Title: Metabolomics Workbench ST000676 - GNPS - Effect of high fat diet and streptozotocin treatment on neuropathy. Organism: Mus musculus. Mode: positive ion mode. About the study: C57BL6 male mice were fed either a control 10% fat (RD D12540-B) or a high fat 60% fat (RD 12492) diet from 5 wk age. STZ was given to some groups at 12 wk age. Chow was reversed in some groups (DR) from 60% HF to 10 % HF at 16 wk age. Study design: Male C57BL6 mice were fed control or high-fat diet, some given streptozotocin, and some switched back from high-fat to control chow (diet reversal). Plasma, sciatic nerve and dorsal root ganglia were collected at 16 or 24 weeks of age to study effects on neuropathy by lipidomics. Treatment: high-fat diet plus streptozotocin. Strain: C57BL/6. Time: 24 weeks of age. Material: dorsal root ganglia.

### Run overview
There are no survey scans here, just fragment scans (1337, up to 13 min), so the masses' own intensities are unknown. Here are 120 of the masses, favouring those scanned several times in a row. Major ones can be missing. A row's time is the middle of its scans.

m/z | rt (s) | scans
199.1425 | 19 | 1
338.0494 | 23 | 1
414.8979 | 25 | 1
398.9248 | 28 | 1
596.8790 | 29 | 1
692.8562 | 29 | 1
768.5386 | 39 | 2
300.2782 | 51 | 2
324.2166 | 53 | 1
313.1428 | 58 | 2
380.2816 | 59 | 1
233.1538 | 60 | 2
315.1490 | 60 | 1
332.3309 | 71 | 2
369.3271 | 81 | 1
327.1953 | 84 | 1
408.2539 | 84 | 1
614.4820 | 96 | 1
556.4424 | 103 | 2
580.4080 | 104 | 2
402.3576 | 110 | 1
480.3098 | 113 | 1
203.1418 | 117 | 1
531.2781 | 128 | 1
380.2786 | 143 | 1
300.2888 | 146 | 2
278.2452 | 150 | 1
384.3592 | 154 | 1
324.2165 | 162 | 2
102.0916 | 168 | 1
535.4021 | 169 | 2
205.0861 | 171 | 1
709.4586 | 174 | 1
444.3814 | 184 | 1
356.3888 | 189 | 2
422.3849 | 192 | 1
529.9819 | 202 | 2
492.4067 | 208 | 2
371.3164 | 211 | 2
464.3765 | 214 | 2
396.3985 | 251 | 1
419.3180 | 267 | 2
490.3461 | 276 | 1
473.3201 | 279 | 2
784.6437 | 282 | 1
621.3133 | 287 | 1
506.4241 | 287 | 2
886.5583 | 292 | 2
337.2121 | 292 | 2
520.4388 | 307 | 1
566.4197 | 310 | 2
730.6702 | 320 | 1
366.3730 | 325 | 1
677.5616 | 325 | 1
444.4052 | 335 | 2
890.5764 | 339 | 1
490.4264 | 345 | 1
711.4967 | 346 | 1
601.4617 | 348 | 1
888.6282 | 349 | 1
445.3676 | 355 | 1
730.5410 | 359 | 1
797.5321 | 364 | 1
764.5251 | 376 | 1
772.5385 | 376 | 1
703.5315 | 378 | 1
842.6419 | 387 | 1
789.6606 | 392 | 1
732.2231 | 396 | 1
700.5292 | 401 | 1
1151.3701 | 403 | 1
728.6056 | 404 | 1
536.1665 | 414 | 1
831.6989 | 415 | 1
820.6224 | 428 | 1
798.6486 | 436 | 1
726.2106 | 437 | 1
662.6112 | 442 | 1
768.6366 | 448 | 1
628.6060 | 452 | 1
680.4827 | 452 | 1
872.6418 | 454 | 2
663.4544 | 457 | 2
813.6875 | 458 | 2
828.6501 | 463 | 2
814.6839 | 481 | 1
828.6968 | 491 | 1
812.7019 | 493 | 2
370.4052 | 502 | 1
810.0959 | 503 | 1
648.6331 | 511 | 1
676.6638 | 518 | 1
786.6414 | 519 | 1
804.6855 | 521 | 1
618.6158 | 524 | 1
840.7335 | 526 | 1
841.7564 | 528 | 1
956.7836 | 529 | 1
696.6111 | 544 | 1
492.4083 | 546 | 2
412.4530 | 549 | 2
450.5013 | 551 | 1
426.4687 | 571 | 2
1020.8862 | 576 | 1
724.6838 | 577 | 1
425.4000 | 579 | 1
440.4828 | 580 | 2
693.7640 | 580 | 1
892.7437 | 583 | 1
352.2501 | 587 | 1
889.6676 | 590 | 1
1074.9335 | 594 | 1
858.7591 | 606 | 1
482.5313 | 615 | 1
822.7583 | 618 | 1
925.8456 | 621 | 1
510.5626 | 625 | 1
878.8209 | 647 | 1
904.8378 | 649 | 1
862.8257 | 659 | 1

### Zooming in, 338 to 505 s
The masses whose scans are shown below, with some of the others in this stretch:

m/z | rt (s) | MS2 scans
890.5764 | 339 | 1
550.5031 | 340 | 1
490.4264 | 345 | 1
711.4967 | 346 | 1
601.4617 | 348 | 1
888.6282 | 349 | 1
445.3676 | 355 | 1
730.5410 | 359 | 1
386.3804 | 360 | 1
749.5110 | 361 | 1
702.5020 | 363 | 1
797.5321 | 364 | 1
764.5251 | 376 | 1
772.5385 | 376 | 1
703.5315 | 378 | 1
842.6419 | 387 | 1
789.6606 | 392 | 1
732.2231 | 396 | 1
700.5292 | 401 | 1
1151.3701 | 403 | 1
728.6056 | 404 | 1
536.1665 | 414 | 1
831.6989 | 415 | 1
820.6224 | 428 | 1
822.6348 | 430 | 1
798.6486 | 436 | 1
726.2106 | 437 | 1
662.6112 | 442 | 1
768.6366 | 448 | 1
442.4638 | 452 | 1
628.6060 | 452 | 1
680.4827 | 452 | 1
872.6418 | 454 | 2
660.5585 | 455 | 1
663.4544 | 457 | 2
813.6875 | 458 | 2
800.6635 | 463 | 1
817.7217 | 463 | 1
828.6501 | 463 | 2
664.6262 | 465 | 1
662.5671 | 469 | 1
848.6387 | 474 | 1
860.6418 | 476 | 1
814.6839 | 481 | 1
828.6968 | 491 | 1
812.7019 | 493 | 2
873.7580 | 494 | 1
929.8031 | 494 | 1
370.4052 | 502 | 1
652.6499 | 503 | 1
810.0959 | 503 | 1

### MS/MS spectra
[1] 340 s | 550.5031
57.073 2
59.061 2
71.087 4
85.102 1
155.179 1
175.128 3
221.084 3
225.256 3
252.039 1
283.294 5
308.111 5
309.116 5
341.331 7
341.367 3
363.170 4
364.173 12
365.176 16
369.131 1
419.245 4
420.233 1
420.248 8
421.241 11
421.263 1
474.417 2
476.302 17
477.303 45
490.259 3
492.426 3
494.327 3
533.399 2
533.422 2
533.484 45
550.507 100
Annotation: Likely formula C31H64O6 ([M+NH4]+, ion C31H68NO6+).

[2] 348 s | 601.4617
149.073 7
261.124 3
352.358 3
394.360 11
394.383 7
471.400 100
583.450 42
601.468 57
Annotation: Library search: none. Tentative formulas, best first: C36H61N2O5+ 0.62. Top candidate: [M+H]+ of C36H60N2O5. Assuming C36H61N2O5+: peaks explained: 583.450 C36H59N2O4+, 471.400 C35H51+. Neutral losses: H2O to 583.450.

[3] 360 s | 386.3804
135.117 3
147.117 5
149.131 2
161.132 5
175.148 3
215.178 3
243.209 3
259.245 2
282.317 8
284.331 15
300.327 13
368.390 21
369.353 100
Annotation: Likely formula C27H47N ([M+H]+, ion C27H48N+).
Possible structures for C27H47N [M+H]+ (probability):
  CC(C)CCCC(C)C1CCC2C3CC=C4CC(N)CCC4(C)C3CCC12C 0.48
  something else 0.52
Peaks:
  m/z 369.353 C27H45+ (loss of NH3)
  m/z 284.331 C19H42N+
  m/z 282.317 C19H40N+
  m/z 161.132 C12H17+
  m/z 147.117 C11H15+

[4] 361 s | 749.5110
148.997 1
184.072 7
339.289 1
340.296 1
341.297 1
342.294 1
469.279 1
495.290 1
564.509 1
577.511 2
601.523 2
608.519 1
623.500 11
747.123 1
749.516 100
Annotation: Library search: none. Tentative formulas, best first: C41H75NaO8P+ 0.08.

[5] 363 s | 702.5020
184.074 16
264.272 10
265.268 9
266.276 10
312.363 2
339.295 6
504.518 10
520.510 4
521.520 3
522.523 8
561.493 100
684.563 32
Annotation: Composition C38H73NO8P+; not identified further.

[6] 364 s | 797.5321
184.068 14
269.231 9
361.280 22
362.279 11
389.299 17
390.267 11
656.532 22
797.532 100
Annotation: Tentative composition C44H78O10P+.

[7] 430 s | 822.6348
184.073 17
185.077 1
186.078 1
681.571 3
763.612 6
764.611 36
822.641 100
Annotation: Probably PC O-40:5, C48H88NO7P, as [M+H]+.
Peaks:
  m/z 822.641 precursor
  m/z 184.073 C5H15NO4P+

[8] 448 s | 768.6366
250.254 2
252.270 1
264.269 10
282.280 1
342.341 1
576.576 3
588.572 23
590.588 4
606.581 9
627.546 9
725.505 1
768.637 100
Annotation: [M+H]+ of HexCer 18:1;O2/21:1, C45H85NO8 (rule-based lipid annotation). Double-bond positions are not determined.
Peaks:
  m/z 768.637 precursor
  m/z 606.581 C39H76NO3+
  m/z 590.588 C39H76NO2+
  m/z 588.572 C39H74NO2+
  m/z 576.576 C38H74NO2+
  m/z 264.269 C18H34N+
  m/z 252.270 C17H34N+
  m/z 250.254 C17H32N+

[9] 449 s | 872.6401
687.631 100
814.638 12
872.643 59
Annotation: Composition C48H91NO10P+; not identified further.
Peaks:
  m/z 872.643 precursor
  m/z 687.631 C45H83O4+

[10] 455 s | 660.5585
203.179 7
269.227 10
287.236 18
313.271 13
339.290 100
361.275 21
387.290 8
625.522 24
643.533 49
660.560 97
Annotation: DG 38:5, C41H70O5, [M+NH4]+; diacylglycerol by its class-specific fragments.
Peaks:
  m/z 660.560 precursor
  m/z 643.533 C41H71O5+ (loss of NH3)
  m/z 625.522 C41H69O4+ (loss of H2O + NH3)
  m/z 387.290 C25H39O3+
  m/z 361.275 C23H37O3+
  m/z 339.290 C21H39O3+
  m/z 313.271 C19H37O3+
  m/z 287.236 C20H31O+
  m/z 269.227 C20H29+
  m/z 203.179 C15H23+

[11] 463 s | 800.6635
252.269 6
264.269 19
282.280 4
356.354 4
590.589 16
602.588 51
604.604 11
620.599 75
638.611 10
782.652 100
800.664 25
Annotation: Composition C46H90NO9+; not identified further.
Peaks:
  m/z 800.664 precursor
  m/z 782.652 C46H88NO8+ (loss of H2O)
  m/z 638.611 C40H80NO4+
  m/z 620.599 C40H78NO3+
  m/z 604.604 C40H78NO2+
  m/z 602.588 C40H76NO2+
  m/z 590.589 C39H76NO2+
  m/z 356.354 C22H46NO2+
  m/z 282.280 C18H36NO+
  m/z 264.269 C18H34N+
  m/z 252.269 C17H34N+

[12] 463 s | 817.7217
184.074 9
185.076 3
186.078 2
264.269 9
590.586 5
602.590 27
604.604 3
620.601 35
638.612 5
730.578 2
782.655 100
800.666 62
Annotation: Tentative composition C47H98N2O6P+. Much of the strong signal is not assigned to this ion.

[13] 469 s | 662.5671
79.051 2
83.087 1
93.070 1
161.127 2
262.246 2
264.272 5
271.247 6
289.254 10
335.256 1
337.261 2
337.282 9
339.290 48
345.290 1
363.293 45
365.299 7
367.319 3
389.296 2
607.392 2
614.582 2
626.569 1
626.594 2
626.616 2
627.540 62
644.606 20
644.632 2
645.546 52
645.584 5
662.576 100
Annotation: Composition C41H76NO5+; not identified further.
Peaks:
  m/z 662.576 precursor
  m/z 645.546 C41H73O5+ (loss of NH3)
  m/z 627.540 C41H71O4+ (loss of H2O + NH3)
  m/z 367.319 C23H43O3+
  m/z 339.290 C21H39O3+
  m/z 289.254 C20H33O+

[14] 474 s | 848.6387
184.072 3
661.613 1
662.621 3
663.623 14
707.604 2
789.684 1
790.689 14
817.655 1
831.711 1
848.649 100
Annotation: Lipid: PS 40:0 (C46H90NO10P, [M+H]+).
Peaks:
  m/z 662.621 C39H85NO4P+
  m/z 661.613 C43H81O4+

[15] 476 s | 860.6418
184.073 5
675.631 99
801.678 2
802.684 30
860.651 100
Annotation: Fragments are those of a phosphatidylserine. Mass fits PS 41:1, C47H90NO10P, as [M+H]+.
Peaks:
  m/z 675.631 C44H83O4+

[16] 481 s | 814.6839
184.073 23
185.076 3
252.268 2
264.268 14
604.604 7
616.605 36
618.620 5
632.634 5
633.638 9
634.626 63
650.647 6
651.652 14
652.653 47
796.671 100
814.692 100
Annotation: Formula C47H91NO9 ([M+H]+), rings plus double bonds: 3. No structure assigned.
Peaks:
  m/z 796.671 C47H90NO8+ (loss of H2O)
  m/z 650.647 C42H84NO3+
  m/z 633.638 C46H81+
  m/z 632.634 C42H82NO2+
  m/z 618.620 C41H80NO2+
  m/z 616.605 C41H78NO2+
  m/z 604.604 C40H78NO2+
  m/z 264.268 C18H34N+

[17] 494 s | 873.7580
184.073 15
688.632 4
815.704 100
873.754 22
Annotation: Tentative composition C50H101N2O9+. Another ion of the same compound would help confirm this.
Peaks:
  m/z 873.754 precursor
  m/z 815.704 C47H95N2O8+ (loss of C3H6O)

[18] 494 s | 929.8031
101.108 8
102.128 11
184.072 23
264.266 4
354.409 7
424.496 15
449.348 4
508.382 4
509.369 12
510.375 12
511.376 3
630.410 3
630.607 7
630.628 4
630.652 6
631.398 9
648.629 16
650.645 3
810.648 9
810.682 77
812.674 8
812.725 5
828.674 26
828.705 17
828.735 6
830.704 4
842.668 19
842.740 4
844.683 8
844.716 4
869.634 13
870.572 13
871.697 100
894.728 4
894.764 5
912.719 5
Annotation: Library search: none. No formula scored well. Fragments with one fitting formula: 102.128 C6H16N+, 101.108 C5H13N2+.

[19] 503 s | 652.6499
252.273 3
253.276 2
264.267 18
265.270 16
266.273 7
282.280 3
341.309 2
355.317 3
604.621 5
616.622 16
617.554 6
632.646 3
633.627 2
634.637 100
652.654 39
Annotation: Tentative composition C42H84NO3+. What was isolated is the M+2 isotope of that ion.

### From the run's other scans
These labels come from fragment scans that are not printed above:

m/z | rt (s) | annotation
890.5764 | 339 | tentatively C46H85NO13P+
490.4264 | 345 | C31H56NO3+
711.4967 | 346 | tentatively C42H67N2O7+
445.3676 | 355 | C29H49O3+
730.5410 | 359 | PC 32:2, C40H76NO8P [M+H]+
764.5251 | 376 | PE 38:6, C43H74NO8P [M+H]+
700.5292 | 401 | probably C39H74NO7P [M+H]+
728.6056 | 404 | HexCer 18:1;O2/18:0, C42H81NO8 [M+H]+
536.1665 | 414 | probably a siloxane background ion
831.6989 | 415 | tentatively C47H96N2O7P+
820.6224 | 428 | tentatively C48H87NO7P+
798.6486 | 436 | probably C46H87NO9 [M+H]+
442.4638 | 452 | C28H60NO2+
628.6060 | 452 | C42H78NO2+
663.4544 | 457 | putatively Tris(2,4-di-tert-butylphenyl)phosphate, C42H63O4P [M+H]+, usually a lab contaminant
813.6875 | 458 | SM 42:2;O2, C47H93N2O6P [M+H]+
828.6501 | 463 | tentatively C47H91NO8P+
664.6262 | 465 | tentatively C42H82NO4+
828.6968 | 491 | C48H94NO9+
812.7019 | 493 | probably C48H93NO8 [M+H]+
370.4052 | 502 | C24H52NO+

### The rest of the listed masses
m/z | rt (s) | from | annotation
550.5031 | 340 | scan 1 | probably C31H64O6 [M+NH4]+
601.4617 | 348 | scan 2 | not assigned
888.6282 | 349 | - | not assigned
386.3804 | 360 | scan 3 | probably C27H47N [M+H]+
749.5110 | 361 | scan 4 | not assigned
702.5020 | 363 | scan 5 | probably C38H73NO8P+
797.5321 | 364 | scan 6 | tentatively C44H78O10P+
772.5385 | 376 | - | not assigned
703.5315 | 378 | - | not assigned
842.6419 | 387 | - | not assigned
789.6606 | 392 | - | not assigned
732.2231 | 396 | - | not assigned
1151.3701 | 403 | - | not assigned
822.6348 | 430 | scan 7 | likely PC O-40:5, C48H88NO7P [M+H]+
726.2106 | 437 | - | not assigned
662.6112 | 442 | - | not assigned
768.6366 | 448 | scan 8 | HexCer 18:1;O2/21:1, C45H85NO8 [M+H]+
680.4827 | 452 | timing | probably [M+NH4]+ of the molecule that gives 663.4544 (putatively Tris(2,4-di-tert-butylphenyl)phosphate), usually a lab contaminant
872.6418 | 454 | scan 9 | C48H91NO10P+
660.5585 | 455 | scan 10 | DG 38:5, C41H70O5 [M+NH4]+
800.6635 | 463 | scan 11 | C46H90NO9+
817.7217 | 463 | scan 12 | tentatively C47H98N2O6P+ (the spectrum may be mixed)
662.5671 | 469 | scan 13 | C41H76NO5+
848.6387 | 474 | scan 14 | PS 40:0, C46H90NO10P [M+H]+
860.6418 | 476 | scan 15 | PS 41:1, C47H90NO10P [M+H]+
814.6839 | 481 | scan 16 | probably C47H91NO9 [M+H]+
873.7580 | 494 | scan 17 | tentatively C50H101N2O9+
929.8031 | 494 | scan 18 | not assigned
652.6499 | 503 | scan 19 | perhaps an isotope peak of C42H84NO3+
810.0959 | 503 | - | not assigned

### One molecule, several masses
- At 457 s, 2 masses probably come from one molecule, putatively Tris(2,4-di-tert-butylphenyl)phosphate (C42H63O4P), usually a lab contaminant: 663.4544 [M+H]+ and 680.4827 [M+NH4]+.